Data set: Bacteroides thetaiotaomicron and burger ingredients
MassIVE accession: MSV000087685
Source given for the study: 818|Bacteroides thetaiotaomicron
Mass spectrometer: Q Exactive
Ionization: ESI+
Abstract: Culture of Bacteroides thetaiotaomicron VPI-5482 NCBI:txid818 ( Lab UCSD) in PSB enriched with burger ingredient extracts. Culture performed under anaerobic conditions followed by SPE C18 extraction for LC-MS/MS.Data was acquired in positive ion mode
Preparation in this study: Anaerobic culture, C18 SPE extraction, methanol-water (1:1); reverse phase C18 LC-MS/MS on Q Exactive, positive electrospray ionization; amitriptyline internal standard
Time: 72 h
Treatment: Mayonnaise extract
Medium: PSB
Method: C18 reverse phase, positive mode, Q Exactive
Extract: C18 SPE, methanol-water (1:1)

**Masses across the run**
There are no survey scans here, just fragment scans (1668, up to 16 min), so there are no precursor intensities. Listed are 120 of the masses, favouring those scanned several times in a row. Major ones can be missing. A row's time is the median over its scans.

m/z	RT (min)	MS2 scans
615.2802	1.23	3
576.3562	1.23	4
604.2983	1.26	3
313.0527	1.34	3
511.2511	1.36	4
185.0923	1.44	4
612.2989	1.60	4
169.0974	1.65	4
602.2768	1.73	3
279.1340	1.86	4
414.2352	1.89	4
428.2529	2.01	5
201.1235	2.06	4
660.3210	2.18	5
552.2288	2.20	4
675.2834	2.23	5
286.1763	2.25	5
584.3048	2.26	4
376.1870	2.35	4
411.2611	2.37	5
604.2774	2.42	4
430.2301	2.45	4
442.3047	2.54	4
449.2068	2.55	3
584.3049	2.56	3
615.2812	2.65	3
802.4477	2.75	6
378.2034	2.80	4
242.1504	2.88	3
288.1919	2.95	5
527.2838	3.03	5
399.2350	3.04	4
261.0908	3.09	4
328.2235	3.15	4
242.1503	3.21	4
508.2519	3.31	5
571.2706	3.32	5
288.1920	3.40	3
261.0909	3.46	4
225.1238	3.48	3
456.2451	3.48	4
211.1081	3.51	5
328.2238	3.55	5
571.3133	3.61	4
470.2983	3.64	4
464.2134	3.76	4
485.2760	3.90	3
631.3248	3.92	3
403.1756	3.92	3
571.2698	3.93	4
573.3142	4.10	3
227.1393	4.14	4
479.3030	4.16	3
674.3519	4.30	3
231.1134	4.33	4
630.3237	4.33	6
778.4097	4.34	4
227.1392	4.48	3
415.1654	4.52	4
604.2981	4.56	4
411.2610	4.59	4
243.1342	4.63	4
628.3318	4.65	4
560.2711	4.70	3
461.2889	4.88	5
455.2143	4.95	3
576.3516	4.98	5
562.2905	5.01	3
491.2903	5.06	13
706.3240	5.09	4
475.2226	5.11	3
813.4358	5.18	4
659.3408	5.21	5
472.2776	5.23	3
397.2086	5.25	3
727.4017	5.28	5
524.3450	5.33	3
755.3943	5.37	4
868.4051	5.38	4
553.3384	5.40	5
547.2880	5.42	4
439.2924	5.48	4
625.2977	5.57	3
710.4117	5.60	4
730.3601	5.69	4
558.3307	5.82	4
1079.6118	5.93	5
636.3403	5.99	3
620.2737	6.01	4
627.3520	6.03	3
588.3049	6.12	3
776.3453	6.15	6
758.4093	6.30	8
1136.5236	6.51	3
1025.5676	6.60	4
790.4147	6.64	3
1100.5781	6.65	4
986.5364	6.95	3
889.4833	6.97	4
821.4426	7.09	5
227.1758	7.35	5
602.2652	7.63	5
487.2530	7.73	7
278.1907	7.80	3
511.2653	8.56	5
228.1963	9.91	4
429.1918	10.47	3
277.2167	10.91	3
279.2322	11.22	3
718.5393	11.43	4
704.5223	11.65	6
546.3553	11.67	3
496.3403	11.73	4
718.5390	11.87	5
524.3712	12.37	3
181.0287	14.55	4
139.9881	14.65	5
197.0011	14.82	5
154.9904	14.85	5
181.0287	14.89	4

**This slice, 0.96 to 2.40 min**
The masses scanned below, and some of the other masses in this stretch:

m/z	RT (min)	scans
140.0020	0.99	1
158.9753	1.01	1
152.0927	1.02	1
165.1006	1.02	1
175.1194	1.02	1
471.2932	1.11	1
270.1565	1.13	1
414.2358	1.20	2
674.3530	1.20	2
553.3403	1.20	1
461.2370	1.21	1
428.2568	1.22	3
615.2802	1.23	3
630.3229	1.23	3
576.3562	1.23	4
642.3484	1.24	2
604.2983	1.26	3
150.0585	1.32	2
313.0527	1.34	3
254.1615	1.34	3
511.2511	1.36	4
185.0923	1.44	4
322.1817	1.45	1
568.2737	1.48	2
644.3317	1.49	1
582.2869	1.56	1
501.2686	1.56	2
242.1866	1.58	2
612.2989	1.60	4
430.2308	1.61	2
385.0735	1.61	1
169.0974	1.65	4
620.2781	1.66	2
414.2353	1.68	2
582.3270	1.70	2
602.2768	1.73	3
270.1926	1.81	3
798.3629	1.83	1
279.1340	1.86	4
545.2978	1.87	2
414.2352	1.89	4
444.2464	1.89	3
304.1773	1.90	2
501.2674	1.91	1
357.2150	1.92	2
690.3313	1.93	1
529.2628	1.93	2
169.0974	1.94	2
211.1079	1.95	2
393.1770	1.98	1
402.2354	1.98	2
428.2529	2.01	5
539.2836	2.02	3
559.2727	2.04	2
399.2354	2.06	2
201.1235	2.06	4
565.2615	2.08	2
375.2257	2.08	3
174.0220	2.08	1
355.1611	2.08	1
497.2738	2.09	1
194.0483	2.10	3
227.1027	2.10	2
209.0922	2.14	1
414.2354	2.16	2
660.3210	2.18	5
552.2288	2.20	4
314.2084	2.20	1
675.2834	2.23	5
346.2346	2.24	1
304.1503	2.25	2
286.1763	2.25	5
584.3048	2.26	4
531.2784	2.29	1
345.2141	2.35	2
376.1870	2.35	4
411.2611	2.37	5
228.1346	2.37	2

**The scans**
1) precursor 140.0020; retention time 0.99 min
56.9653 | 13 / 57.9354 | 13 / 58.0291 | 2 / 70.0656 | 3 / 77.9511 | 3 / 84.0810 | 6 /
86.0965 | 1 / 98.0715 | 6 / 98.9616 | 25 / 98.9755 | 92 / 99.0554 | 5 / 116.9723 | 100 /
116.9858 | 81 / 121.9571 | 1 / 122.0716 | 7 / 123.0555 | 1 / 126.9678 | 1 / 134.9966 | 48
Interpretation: Likely inorganic or metal-containing ion. Estimated probability 0.80.

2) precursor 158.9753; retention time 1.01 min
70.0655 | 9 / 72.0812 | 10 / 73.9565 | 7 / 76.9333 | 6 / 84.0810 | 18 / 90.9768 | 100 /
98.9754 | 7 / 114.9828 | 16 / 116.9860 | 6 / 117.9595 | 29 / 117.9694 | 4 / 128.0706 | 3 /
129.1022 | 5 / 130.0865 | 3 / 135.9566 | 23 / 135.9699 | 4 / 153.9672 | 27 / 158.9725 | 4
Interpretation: Likely inorganic or metal-containing ion. Estimated probability 0.80.

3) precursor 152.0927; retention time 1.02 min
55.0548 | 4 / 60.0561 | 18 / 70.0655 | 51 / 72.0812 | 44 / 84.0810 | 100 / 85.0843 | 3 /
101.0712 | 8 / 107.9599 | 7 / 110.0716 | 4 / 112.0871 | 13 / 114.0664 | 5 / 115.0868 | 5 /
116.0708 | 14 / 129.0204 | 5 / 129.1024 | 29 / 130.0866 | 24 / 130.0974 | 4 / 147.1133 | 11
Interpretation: Tentative composition C5H14NO4+.

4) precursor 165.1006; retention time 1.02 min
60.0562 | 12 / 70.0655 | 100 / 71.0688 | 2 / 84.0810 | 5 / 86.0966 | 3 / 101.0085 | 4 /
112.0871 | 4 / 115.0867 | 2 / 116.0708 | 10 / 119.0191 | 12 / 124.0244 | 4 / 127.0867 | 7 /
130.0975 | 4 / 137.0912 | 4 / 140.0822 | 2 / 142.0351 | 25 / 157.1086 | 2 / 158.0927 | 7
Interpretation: Small ions: 127.0867 C6H11N2O+, 84.0810 C5H10N+, 70.0655 C4H8N+. Possible markers: 70.0655 (proline immonium). Formula: undetermined. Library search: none.

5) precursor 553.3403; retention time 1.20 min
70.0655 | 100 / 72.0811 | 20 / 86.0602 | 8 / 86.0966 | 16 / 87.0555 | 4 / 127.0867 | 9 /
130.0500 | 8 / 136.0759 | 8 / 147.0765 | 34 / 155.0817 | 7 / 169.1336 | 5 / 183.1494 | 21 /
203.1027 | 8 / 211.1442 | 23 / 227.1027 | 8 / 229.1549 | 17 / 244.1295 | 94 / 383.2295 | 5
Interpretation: Small ions: 155.0817 C7H11N2O2+, 147.0765 C5H11N2O3+, 136.0759 C8H10NO+, 130.0500 C5H8NO3+, 127.0867 C6H11N2O+, 86.0966 C5H12N+, 86.0602 C4H8NO+, 72.0811 C4H10N+, 70.0655 C4H8N+. Possible markers: 86.0966 (leucine or isoleucine immonium), 70.0655 (proline immonium). Formula: undetermined. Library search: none.

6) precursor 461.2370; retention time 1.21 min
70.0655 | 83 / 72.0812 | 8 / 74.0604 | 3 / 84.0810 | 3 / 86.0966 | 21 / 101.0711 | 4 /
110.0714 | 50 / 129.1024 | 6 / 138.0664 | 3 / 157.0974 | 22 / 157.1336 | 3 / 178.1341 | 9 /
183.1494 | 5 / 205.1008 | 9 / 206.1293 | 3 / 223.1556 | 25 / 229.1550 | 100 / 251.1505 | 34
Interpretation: Small ions: 157.0974 C7H13N2O2+, 129.1024 C6H13N2O+, 110.0714 C5H8N3+, 86.0966 C5H12N+, 72.0812 C4H10N+, 70.0655 C4H8N+. Possible markers: 110.0714 (histidine immonium), 86.0966 (leucine or isoleucine immonium), 70.0655 (proline immonium). Formula: undetermined. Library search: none.

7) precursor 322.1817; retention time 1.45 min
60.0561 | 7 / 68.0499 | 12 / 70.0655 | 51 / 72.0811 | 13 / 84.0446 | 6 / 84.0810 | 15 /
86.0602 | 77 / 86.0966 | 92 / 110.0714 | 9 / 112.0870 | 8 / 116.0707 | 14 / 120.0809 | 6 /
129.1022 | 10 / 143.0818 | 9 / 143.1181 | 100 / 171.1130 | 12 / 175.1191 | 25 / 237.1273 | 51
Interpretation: Small ions: 171.1130 C8H15N2O2+, 143.1181 C7H15N2O+, 143.0818 C6H11N2O2+, 120.0809 C8H10N+, 116.0707 C5H10NO2+, 112.0870 C5H10N3+, 110.0714 C5H8N3+, 86.0966 C5H12N+, 86.0602 C4H8NO+, 84.0810 C5H10N+, 84.0446 C4H6NO+, 72.0811 C4H10N+, 70.0655 C4H8N+, 68.0499 C4H6N+. Possible markers: 86.0966 (leucine or isoleucine immonium), 70.0655 (proline immonium). Formula: undetermined. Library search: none.

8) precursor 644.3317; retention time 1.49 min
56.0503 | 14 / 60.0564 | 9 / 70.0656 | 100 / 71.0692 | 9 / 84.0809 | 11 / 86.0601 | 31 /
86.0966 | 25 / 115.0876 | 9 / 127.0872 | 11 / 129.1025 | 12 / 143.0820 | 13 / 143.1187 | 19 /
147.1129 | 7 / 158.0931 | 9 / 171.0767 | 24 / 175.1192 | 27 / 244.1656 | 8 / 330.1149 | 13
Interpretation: Small ions: 171.0767 C7H11N2O3+, 147.1129 C6H15N2O2+, 143.0820 C6H11N2O2+, 129.1025 C6H13N2O+, 127.0872 C6H11N2O+, 86.0966 C5H12N+, 86.0601 C4H8NO+, 84.0809 C5H10N+, 70.0656 C4H8N+. Possible markers: 86.0966 (leucine or isoleucine immonium), 70.0656 (proline immonium). Formula: undetermined. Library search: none.

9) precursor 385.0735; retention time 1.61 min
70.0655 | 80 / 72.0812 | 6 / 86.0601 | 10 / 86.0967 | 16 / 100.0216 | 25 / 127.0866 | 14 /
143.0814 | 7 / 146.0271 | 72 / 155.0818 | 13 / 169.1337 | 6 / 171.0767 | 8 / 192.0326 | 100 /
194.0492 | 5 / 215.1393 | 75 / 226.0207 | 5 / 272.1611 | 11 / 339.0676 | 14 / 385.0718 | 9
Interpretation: Losses from the precursor: CH2O2 to 339.0676. Tentative formulas, best first: C12H21N2O8S2+ 0.89. If right, neutral C12H20N2O8S2, [M+H]+. If C12H21N2O8S2+: fragments: 339.0676 C11H19N2O6S2+, 226.0207 C6H12NO4S2+, 215.1393 C10H19N2O3+, 194.0492 C6H12NO4S+, 192.0326 C6H10NO4S+, 171.0767 C7H11N2O3+, 169.1337 C9H17N2O+, 155.0818 C7H11N2O2+, 146.0271 C5H8NO2S+, 143.0814 C6H11N2O2+, 127.0866 C6H11N2O+, 100.0216 C4H6NS+, 86.0967 C5H12N+, 86.0601 C4H8NO+, 72.0812 C4H10N+, 70.0655 C4H8N+. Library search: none.

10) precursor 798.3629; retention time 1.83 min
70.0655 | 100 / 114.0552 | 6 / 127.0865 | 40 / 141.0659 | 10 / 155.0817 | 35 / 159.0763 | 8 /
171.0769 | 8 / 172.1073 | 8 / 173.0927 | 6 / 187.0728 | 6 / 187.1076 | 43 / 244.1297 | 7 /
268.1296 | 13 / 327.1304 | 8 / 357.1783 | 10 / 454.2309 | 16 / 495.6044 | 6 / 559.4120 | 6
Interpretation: Tentative composition C33H52N9O14+. Estimated probability 0.67.
Peak formulas, by exact mass: m/z 70.0655 C4H8N+; m/z 114.0552 C5H8NO2+; m/z 127.0865 C6H11N2O+; m/z 141.0659 C6H9N2O2+; m/z 155.0817 C7H11N2O2+; m/z 159.0763 C6H11N2O3+; m/z 171.0769 C7H11N2O3+; m/z 173.0927 C7H13N2O3+; m/z 187.0728 C8H7N6+; m/z 187.1076 C8H15N2O3+; m/z 244.1297 C10H18N3O4+; m/z 268.1296 C12H18N3O4+

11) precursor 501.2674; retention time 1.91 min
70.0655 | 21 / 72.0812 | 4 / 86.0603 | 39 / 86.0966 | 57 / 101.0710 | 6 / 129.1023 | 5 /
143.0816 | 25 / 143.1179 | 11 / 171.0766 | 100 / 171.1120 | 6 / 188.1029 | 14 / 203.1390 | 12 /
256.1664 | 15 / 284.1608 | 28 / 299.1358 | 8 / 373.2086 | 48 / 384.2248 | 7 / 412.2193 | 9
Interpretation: Ion C21H37N6O8+, likely [M+H]+ of C21H36N6O8; structure open. Estimated probability 0.93. Class: Carboxylic acids and derivatives.
Peak formulas, by exact mass: m/z 70.0655 C4H8N+; m/z 72.0812 C4H10N+; m/z 86.0603 C4H8NO+; m/z 86.0966 C5H12N+; m/z 101.0710 C4H9N2O+; m/z 129.1023 C6H13N2O+; m/z 143.0816 C6H11N2O2+; m/z 143.1179 C7H15N2O+; m/z 171.0766 C7H11N2O3+; m/z 188.1029 C7H14N3O3+; m/z 203.1390 C9H19N2O3+; m/z 256.1664 C12H22N3O3+; m/z 284.1608 C13H22N3O4+; m/z 299.1358 C12H19N4O5+; m/z 373.2086 C16H29N4O6+; m/z 384.2248 C17H30N5O5+; m/z 412.2193 C18H30N5O6+ (C3H7NO2 lost)
Possible structures for C21H36N6O8 [M+H]+ (probability): CCC(C)C(NC(=O)CNC(=O)C1CC(O)CN1C(=O)C(C)NC(=O)CN)C(=O)NC(C)C(=O)O (in silico): 11%; none of these: 89%

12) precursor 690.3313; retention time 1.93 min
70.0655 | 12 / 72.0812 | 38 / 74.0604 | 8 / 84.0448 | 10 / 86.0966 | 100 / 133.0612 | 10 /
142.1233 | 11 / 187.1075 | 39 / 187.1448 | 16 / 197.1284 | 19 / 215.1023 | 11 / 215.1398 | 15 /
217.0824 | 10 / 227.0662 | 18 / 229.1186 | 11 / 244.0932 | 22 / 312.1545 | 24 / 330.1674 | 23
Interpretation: Ion C28H48N7O13+, likely [M+H]+ of C28H47N7O13; structure open. Estimated probability 0.98.
Peak formulas, by exact mass: m/z 70.0655 C4H8N+; m/z 72.0812 C4H10N+; m/z 74.0604 C3H8NO+; m/z 84.0448 C4H6NO+; m/z 86.0966 C5H12N+; m/z 133.0612 C4H9N2O3+; m/z 142.1233 C8H16NO+; m/z 187.1075 C8H15N2O3+; m/z 187.1448 C9H19N2O2+; m/z 197.1284 C10H17N2O2+; m/z 215.1023 C9H15N2O4+; m/z 215.1398 C10H19N2O3+; m/z 217.0824 C8H13N2O5+; m/z 227.0662 C9H11N2O5+; m/z 229.1186 C10H17N2O4+; m/z 244.0932 C9H14N3O5+; m/z 312.1545 C12H20N6O4+•

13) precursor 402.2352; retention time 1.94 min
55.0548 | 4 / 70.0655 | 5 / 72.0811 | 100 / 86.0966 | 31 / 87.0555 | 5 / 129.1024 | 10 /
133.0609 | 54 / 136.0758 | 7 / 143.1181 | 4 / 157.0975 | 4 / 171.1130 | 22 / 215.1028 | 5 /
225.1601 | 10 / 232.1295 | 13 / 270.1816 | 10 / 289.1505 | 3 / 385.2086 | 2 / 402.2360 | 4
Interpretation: Ion C17H32N5O6+, likely [M+H]+ of C17H31N5O6; structure open. Estimated probability 1.00. Class: Polypeptides.
Peak formulas, by exact mass: m/z 70.0655 C4H8N+; m/z 72.0811 C4H10N+; m/z 86.0966 C5H12N+; m/z 87.0555 C3H7N2O+; m/z 129.1024 C6H13N2O+; m/z 133.0609 C4H9N2O3+; m/z 136.0758 C8H10NO+; m/z 171.1130 C8H15N2O2+; m/z 215.1028 C9H15N2O4+; m/z 225.1601 C12H21N2O2+; m/z 232.1295 C9H18N3O4+; m/z 270.1816 C13H24N3O3+; m/z 402.2360 precursor
Possible structures for C17H31N5O6 [M+H]+ (probability): CCC(C)C(N)C(=O)NCC(=O)NC(C(=O)NC(CC(N)=O)C(=O)O)C(C)C (in silico): 10%; CC(C)CC(N)C(=O)NCC(=O)NC(C(=O)NC(CC(N)=O)C(=O)O)C(C)C (in silico): 6%; none of these: 84%

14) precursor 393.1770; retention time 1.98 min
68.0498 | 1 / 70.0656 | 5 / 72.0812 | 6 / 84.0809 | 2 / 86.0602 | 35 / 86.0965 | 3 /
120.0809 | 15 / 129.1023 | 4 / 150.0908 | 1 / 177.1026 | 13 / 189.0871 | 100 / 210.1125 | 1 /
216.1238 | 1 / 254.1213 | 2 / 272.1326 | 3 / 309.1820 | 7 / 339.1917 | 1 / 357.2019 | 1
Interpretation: Ion C18H25N4O6+, likely [M+H]+ of C18H24N4O6; structure open. Estimated probability 0.98. Class: Carboxylic acids and derivatives.
Peak formulas, by exact mass: m/z 70.0656 C4H8N+; m/z 72.0812 C4H10N+; m/z 86.0602 C4H8NO+; m/z 120.0809 C8H10N+; m/z 129.1023 C6H13N2O+; m/z 177.1026 C10H13N2O+; m/z 189.0871 C7H13N2O4+; m/z 309.1820 C16H25N2O4+ (C2N2O2 lost)
Possible structures for C18H24N4O6 [M+H]+ (probability): NCC(=O)NC(Cc1ccccc1)C(=O)N1CC(O)CC1C(=O)NCC(=O)O (in silico): 22%; none of these: 78%

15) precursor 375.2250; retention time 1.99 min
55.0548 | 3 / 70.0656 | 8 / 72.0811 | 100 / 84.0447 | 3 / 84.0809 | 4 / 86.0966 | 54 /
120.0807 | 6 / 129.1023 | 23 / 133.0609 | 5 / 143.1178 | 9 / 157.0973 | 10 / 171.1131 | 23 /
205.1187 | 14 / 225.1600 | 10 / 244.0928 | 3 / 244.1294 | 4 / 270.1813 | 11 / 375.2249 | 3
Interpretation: Composition C16H31N4O6+; not identified further. Estimated probability 0.90.
Peak formulas, by exact mass: m/z 70.0656 C4H8N+; m/z 72.0811 C4H10N+; m/z 86.0966 C5H12N+; m/z 120.0807 C8H10N+; m/z 129.1023 C6H13N2O+; m/z 133.0609 C4H9N2O3+; m/z 143.1178 C7H15N2O+; m/z 157.0973 C7H13N2O2+; m/z 171.1131 C8H15N2O2+; m/z 205.1187 C8H17N2O4+; m/z 225.1600 C12H21N2O2+; m/z 244.1294 C10H18N3O4+; m/z 270.1813 C13H24N3O3+; m/z 375.2249 precursor

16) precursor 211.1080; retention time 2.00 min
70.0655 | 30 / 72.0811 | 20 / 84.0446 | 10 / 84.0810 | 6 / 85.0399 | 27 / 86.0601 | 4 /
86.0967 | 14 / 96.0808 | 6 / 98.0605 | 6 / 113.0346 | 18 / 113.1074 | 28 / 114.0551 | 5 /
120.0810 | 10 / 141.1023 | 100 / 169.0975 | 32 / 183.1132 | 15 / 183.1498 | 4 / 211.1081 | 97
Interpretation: Composition C10H15N2O3+; not identified further. Estimated probability 0.99.
Peak formulas, by exact mass: m/z 70.0655 C4H8N+; m/z 72.0811 C4H10N+; m/z 84.0446 C4H6NO+; m/z 84.0810 C5H10N+; m/z 85.0399 C3H5N2O+; m/z 86.0967 C5H12N+; m/z 96.0808 C6H10N+; m/z 98.0605 C5H8NO+; m/z 113.0346 C4H5N2O2+ (C6H10O lost); m/z 113.1074 C6H13N2+ (C4H2O3 lost); m/z 114.0551 C5H8NO2+ (C5H7NO lost); m/z 120.0810 C8H10N+ (C2H5NO3 lost); m/z 141.1023 C7H13N2O+ (C3H2O2 lost); m/z 169.0975 C8H13N2O2+ (C2H2O lost); m/z 183.1132 C9H15N2O2+ (CO lost); m/z 211.1081 precursor

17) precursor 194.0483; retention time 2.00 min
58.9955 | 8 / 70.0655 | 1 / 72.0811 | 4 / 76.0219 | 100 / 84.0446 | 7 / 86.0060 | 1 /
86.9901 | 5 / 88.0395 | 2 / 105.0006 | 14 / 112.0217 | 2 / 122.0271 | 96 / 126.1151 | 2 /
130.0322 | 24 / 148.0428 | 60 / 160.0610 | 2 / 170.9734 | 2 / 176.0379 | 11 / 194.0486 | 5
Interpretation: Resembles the [M+H]+ spectrum of N-acetyl-l-cysteine (CC(=O)NC(CS)C(=O)O, m/z 164.0376); the precursor differs by +CH2O. That gives C6H11NO4S ([M+H]+). The link is tentative.
Peak formulas, by exact mass: m/z 58.9955 C2H3S+; m/z 76.0219 C2H6NS+; m/z 84.0446 C4H6NO+; m/z 86.9901 C3H3OS+; m/z 105.0006 C3H5O2S+ (C3H7NO2 lost); m/z 122.0271 C3H8NO2S+ (C3H4O2 lost); m/z 130.0322 C5H8NOS+ (CH2O2 + H2O lost); m/z 148.0428 C5H10NO2S+ (CH2O2 lost); m/z 160.0610 C6H10NO4+ (H2S lost); m/z 176.0379 C6H10NO3S+ (H2O lost); m/z 194.0486 precursor

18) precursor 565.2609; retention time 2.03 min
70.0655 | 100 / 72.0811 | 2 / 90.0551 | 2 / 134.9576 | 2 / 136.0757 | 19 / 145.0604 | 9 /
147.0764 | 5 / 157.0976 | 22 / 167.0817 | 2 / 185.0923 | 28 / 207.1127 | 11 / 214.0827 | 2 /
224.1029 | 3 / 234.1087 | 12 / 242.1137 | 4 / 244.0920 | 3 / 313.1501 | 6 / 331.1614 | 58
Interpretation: Ion C25H37N6O9+, likely [M+H]+ of C25H36N6O9; structure open. Estimated probability 1.00. Class: Polypeptides.
Peak formulas, by exact mass: m/z 70.0655 C4H8N+; m/z 136.0757 C8H10NO+; m/z 145.0604 C5H9N2O3+; m/z 147.0764 C5H11N2O3+; m/z 157.0976 C7H13N2O2+; m/z 185.0923 C8H13N2O3+; m/z 207.1127 C11H15N2O2+; m/z 234.1087 C8H16N3O5+; m/z 331.1614 C13H23N4O6+
Possible structures for C25H36N6O9 [M+H]+ (probability): CC(N)C(=O)NC(Cc1ccc(O)cc1)C(=O)N1CCCC1C(=O)NC(CO)C(=O)NCC(=O)NC(C)C(=O)O (in silico): 17%; none of these: 83%

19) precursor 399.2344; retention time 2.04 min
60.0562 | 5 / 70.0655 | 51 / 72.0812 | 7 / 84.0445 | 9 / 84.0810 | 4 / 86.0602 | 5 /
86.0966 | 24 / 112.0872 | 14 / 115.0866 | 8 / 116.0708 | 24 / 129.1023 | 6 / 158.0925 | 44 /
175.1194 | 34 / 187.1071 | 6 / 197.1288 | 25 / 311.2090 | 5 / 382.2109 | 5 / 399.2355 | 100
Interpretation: Formula C17H30N6O5, ion [M+H]+. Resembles Pyroglutamylisoleucylarginine (NC(N)=NCCCC(NC(=O)C(NC(=O)C1CCC(=O)N1)C(C)CC)C(=O)O) but not peak for peak; possibly an isomer.
Peak formulas, by exact mass: m/z 70.0655 C4H8N+; m/z 72.0812 C4H10N+; m/z 84.0445 C4H6NO+; m/z 84.0810 C5H10N+; m/z 86.0966 C5H12N+; m/z 112.0872 C5H10N3+; m/z 115.0866 C5H11N2O+; m/z 116.0708 C5H10NO2+; m/z 158.0925 C6H12N3O2+; m/z 175.1194 C6H15N4O2+; m/z 197.1288 C10H17N2O2+; m/z 311.2090 C15H27N4O3+ (C2H4N2O2 lost); m/z 399.2355 precursor

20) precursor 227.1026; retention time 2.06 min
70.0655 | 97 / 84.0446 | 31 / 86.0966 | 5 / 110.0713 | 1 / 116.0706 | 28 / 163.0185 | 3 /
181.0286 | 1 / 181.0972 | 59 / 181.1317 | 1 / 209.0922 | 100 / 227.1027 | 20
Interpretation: [M+H]+ of PyroGlu-Pro (C10H14N2O4); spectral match. O=C1CCC(C(=O)N2CCCC2C(=O)O)N1. Compound class: Carboxylic acids and derivatives.
Peak formulas, by exact mass: m/z 70.0655 C4H8N+ pyrrolinium (proline/pyrrolidine immonium); m/z 84.0446 C4H6NO+ (piece *C1CCC(=O)N1); m/z 86.0966 C5H12N+; m/z 116.0706 C5H10NO2+; m/z 181.0972 C9H13N2O2+ (CH2O2 lost); m/z 209.0922 C10H13N2O3+ (H2O lost); m/z 227.1027 precursor

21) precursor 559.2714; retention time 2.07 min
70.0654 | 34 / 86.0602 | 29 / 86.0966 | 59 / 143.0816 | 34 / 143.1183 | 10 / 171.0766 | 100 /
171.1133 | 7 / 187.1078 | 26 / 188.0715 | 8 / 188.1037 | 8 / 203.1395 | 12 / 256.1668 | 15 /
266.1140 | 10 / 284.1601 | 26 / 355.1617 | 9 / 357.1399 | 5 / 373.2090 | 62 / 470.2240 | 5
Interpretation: Ion C23H39N6O10+, likely [M+H]+ of C23H38N6O10; structure open. Estimated probability 0.91. Class: Carboxylic acids and derivatives.
Peak formulas, by exact mass: m/z 70.0654 C4H8N+; m/z 86.0602 C4H8NO+; m/z 86.0966 C5H12N+; m/z 143.0816 C6H11N2O2+; m/z 143.1183 C7H15N2O+; m/z 171.0766 C7H11N2O3+; m/z 171.1133 C8H15N2O2+; m/z 187.1078 C8H15N2O3+; m/z 188.0715 C11H10NO2+; m/z 188.1037 C7H14N3O3+; m/z 203.1395 C9H19N2O3+; m/z 256.1668 C12H22N3O3+; m/z 266.1140 C12H16N3O4+; m/z 284.1601 C13H22N3O4+; m/z 357.1399 C14H21N4O7+; m/z 373.2090 C16H29N4O6+; m/z 470.2240 C20H32N5O8+ (C3H7NO2 lost)

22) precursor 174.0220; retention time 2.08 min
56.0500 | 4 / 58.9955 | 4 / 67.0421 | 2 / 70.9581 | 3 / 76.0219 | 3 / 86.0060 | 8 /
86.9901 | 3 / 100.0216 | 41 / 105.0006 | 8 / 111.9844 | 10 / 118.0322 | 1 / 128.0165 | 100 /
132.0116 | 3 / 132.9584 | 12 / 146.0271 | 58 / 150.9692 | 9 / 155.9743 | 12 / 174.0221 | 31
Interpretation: Composition C6H8NO3S+; not identified further. Estimated probability 0.99.
Peak formulas, by exact mass: m/z 56.0500 C3H6N+; m/z 86.0060 C3H4NS+ (C3H4O3 lost); m/z 100.0216 C4H6NS+ (C2H2O3 lost); m/z 105.0006 C3H5O2S+ (C3H3NO lost); m/z 111.9844 C4H2NOS+ (C2H6O2 lost); m/z 128.0165 C5H6NOS+ (CH2O2 lost); m/z 146.0271 C5H8NO2S+ (CO lost); m/z 174.0221 precursor
Possible structures for C6H9NO4S [M+H-H2O]+ (probability): 2-(carboxymethyl)-1,3-thiazolidine-4-carboxylic acid, O=C(O)CC1NC(C(=O)O)CS1: 27%; none of these: 73%

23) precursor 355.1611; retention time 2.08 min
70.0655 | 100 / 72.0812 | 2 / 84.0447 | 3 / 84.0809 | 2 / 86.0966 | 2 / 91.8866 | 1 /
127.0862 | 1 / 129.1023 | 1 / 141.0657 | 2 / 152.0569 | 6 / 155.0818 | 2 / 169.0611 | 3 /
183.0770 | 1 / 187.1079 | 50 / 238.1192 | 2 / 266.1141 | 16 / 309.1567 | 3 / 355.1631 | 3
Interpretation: Ion C15H23N4O6+, likely [M+H]+ of C15H22N4O6; structure open. Estimated probability 0.98.
Peak formulas, by exact mass: m/z 70.0655 C4H8N+; m/z 187.1079 C8H15N2O3+; m/z 266.1141 C12H16N3O4+ (C3H7NO2 lost); m/z 355.1631 precursor
Possible structures for C15H22N4O6 [M+H]+ (probability): CC(NC(=O)C1CCCN1C(=O)CNC(=O)C1CCC(=O)N1)C(=O)O (in silico): 21%; none of these: 79%

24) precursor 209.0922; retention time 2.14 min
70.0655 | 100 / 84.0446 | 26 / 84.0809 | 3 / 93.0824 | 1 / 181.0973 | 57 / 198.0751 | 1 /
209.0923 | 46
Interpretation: Comes out with scan 20, and together they fit one molecule, C10H14N2O4, as [M+H]+ there and [M+H-H2O]+ here. The ion is then C10H13N2O3+.
Peak formulas, by exact mass: m/z 70.0655 C4H8N+; m/z 84.0446 C4H6NO+; m/z 181.0973 C9H13N2O2+ (CO lost); m/z 209.0923 precursor

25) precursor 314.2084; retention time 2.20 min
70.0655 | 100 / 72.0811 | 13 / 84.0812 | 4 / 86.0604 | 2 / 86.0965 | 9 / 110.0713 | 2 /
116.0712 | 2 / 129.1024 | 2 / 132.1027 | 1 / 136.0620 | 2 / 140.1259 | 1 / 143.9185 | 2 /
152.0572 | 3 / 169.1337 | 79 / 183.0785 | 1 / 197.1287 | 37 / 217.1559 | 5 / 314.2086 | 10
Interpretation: [M+H]+ of C15H27N3O4; probably Pro-Val-Val, CC(C)C(NC(=O)C(NC(=O)C1CCCN1)C(C)C)C(=O)O or a near isomer. Estimated probability 0.74.
Peak formulas, by exact mass: m/z 70.0655 C4H8N+; m/z 72.0811 C4H10N+; m/z 86.0965 C5H12N+; m/z 169.1337 C9H17N2O+; m/z 197.1287 C10H17N2O2+; m/z 217.1559 C10H21N2O3+ (C5H7NO lost); m/z 314.2086 precursor

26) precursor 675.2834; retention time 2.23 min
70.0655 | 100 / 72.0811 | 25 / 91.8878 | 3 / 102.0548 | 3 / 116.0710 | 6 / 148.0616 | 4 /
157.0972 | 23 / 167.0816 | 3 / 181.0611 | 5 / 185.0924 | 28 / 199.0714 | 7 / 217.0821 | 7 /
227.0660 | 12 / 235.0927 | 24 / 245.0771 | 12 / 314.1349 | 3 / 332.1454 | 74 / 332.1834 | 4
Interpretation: Composition C27H43N6O14+; not identified further. Estimated probability 0.92.
Peak formulas, by exact mass: m/z 70.0655 C4H8N+; m/z 72.0811 C4H10N+; m/z 116.0710 C5H10NO2+; m/z 157.0972 C7H13N2O2+; m/z 181.0611 C8H9N2O3+; m/z 185.0924 C8H13N2O3+; m/z 199.0714 C8H11N2O4+; m/z 217.0821 C8H13N2O5+; m/z 227.0660 C9H11N2O5+; m/z 235.0927 C8H15N2O6+; m/z 245.0771 C9H13N2O6+; m/z 332.1454 C13H22N3O7+

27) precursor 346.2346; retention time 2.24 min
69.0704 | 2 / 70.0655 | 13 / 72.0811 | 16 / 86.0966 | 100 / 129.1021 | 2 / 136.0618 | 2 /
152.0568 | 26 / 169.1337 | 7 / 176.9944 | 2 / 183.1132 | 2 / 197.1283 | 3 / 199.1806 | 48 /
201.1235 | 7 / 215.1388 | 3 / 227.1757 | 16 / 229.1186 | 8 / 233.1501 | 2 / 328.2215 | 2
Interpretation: Ion C16H32N3O5+, likely [M+H]+ of C16H31N3O5; structure open. Estimated probability 0.96.
Peak formulas, by exact mass: m/z 70.0655 C4H8N+; m/z 72.0811 C4H10N+; m/z 86.0966 C5H12N+; m/z 169.1337 C9H17N2O+; m/z 199.1806 C11H23N2O+; m/z 201.1235 C9H17N2O3+; m/z 227.1757 C12H23N2O2+; m/z 229.1186 C10H17N2O4+

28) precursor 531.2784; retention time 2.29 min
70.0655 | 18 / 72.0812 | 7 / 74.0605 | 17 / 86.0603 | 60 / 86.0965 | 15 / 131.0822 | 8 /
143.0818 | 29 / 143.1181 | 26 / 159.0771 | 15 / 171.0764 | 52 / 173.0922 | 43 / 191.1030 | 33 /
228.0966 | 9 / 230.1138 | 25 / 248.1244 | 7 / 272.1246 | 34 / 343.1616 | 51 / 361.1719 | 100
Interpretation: Ion C22H39N6O9+, likely [M+H]+ of C22H38N6O9; structure open. Estimated probability 0.97.
Peak formulas, by exact mass: m/z 70.0655 C4H8N+; m/z 72.0812 C4H10N+; m/z 74.0605 C3H8NO+; m/z 86.0603 C4H8NO+; m/z 86.0965 C5H12N+; m/z 131.0822 C5H11N2O2+; m/z 143.0818 C6H11N2O2+; m/z 143.1181 C7H15N2O+; m/z 159.0771 C6H11N2O3+; m/z 171.0764 C7H11N2O3+; m/z 173.0922 C7H13N2O3+; m/z 191.1030 C7H15N2O4+; m/z 230.1138 C9H16N3O4+; m/z 248.1244 C9H18N3O5+; m/z 272.1246 C11H18N3O5+; m/z 343.1616 C14H23N4O6+; m/z 361.1719 C14H25N4O7+

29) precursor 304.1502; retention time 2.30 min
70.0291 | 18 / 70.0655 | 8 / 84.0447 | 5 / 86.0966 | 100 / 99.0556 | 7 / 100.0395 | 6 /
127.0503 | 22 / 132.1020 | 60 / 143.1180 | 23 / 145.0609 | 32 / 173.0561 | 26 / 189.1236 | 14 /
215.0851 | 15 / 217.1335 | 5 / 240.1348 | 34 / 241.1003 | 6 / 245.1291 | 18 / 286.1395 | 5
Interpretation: Ion C12H22N3O6+, likely [M+H]+ of C12H21N3O6; structure open. Estimated probability 0.98. Class: Polypeptides.
Peak formulas, by exact mass: m/z 70.0291 C3H4NO+; m/z 70.0655 C4H8N+; m/z 84.0447 C4H6NO+; m/z 86.0966 C5H12N+; m/z 99.0556 C4H7N2O+; m/z 100.0395 C4H6NO2+; m/z 127.0503 C5H7N2O2+; m/z 132.1020 C6H14NO2+; m/z 143.1180 C7H15N2O+; m/z 145.0609 C5H9N2O3+; m/z 173.0561 C6H9N2O4+; m/z 189.1236 C8H17N2O3+; m/z 240.1348 C11H18N3O3+ (CH2O2 + H2O lost); m/z 286.1395 C12H20N3O5+ (H2O lost)
Possible structures for C12H21N3O6 [M+H]+ (probability): Asp-Gly-Leu, CC(C)CC(NC(=O)CNC(=O)C(N)CC(=O)O)C(=O)O: 16%; Asp-Gly-Ile, CCC(C)C(NC(=O)CNC(=O)C(N)CC(=O)O)C(=O)O: 9%; none of these: 75%

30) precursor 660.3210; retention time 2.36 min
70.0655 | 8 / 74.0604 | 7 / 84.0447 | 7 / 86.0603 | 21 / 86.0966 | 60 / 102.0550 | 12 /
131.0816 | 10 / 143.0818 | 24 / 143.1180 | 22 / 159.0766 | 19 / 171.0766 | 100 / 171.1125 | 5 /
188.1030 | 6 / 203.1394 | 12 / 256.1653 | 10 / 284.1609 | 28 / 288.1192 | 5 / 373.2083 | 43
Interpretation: Ion C27H46N7O12+, likely [M+H]+ of C27H45N7O12; structure open. Estimated probability 0.99.
Peak formulas, by exact mass: m/z 70.0655 C4H8N+; m/z 74.0604 C3H8NO+; m/z 84.0447 C4H6NO+; m/z 86.0603 C4H8NO+; m/z 86.0966 C5H12N+; m/z 102.0550 C4H8NO2+; m/z 131.0816 C5H11N2O2+; m/z 143.0818 C6H11N2O2+; m/z 143.1180 C7H15N2O+; m/z 159.0766 C6H11N2O3+; m/z 171.0766 C7H11N2O3+; m/z 171.1125 C8H15N2O2+; m/z 188.1030 C7H14N3O3+; m/z 203.1394 C9H19N2O3+; m/z 256.1653 C12H22N3O3+; m/z 284.1609 C13H22N3O4+; m/z 288.1192 C11H18N3O6+

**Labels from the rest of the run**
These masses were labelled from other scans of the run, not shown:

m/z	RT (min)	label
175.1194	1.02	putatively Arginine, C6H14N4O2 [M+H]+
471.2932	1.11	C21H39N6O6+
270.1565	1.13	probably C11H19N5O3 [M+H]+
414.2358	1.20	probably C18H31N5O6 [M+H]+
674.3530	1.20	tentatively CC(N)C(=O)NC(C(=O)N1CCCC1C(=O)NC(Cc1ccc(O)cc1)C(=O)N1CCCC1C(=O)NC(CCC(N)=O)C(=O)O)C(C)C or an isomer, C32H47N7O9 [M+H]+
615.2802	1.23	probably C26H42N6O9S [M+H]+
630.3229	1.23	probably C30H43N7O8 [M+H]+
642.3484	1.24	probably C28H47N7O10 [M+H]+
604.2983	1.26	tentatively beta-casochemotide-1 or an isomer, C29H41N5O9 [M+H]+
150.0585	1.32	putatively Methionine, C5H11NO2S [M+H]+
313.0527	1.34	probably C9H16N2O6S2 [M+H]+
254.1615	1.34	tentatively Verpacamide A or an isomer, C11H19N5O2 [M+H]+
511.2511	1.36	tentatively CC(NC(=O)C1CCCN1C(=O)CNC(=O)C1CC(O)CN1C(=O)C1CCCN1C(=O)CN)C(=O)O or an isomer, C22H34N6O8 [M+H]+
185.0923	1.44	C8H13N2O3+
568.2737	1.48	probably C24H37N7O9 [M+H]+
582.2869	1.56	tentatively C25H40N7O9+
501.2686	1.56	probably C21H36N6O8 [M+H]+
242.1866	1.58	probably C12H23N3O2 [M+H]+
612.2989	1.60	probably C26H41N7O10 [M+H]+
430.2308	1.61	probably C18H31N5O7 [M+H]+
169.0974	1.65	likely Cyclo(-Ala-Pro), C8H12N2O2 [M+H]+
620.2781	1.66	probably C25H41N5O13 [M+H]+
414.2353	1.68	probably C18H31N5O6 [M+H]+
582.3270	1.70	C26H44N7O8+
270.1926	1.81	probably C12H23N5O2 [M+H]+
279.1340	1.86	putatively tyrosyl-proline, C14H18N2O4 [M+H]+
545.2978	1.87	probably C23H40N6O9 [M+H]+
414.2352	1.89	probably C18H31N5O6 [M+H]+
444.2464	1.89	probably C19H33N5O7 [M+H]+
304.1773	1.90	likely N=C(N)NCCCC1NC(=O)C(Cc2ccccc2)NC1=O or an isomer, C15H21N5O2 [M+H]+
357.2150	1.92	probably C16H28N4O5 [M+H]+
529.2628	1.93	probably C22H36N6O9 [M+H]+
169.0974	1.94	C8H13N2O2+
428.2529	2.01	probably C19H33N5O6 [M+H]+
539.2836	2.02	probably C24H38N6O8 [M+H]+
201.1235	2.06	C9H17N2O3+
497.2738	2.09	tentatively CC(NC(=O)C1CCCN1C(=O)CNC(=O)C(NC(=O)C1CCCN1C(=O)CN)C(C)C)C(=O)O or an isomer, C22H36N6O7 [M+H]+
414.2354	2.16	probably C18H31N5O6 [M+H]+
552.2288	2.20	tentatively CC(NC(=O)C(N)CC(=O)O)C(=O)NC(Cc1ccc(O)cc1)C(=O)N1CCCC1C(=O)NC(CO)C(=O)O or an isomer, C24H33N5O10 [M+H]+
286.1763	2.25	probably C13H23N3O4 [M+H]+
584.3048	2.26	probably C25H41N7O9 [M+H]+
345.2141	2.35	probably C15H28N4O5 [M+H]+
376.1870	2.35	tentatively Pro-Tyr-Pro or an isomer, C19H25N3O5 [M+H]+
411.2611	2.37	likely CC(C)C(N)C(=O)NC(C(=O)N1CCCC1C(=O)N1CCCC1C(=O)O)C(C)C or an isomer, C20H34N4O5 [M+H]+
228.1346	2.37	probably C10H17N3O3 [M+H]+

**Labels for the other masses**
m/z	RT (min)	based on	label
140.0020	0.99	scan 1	probably an inorganic or metal-containing ion
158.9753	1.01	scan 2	probably an inorganic or metal-containing ion
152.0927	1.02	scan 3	tentatively C5H14NO4+
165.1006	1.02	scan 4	unknown
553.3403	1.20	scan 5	unknown
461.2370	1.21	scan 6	unknown
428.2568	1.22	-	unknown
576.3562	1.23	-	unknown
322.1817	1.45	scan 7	unknown
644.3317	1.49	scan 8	unknown
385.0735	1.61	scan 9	unknown
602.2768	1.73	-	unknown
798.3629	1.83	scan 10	tentatively C33H52N9O14+
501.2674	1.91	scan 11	probably C21H36N6O8 [M+H]+
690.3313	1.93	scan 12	probably C28H47N7O13 [M+H]+
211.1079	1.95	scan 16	C10H15N2O3+
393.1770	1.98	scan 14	probably C18H24N4O6 [M+H]+
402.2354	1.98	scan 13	probably C17H31N5O6 [M+H]+
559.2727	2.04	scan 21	probably C23H38N6O10 [M+H]+
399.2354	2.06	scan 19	tentatively Pyroglutamylisoleucylarginine or an isomer, C17H30N6O5 [M+H]+
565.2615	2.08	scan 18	probably C25H36N6O9 [M+H]+
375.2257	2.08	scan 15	C16H31N4O6+
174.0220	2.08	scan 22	C6H8NO3S+
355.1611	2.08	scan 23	probably C15H22N4O6 [M+H]+
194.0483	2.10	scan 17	probably C6H11NO4S [M+H]+
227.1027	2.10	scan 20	putatively PyroGlu-Pro, C10H14N2O4 [M+H]+
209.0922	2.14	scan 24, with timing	probably [M+H-H2O]+ of the molecule that gives 227.1027 (putatively PyroGlu-Pro)
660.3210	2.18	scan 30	probably C27H45N7O12 [M+H]+
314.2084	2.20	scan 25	likely Pro-Val-Val or an isomer, C15H27N3O4 [M+H]+
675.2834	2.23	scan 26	C27H43N6O14+
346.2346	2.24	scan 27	probably C16H31N3O5 [M+H]+
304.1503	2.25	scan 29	probably C12H21N3O6 [M+H]+
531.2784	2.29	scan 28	probably C22H38N6O9 [M+H]+

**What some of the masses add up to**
- At 2.10 min, 2 masses probably come from one molecule, putatively PyroGlu-Pro (C10H14N2O4): 227.1027 [M+H]+ and 209.0922 [M+H-H2O]+.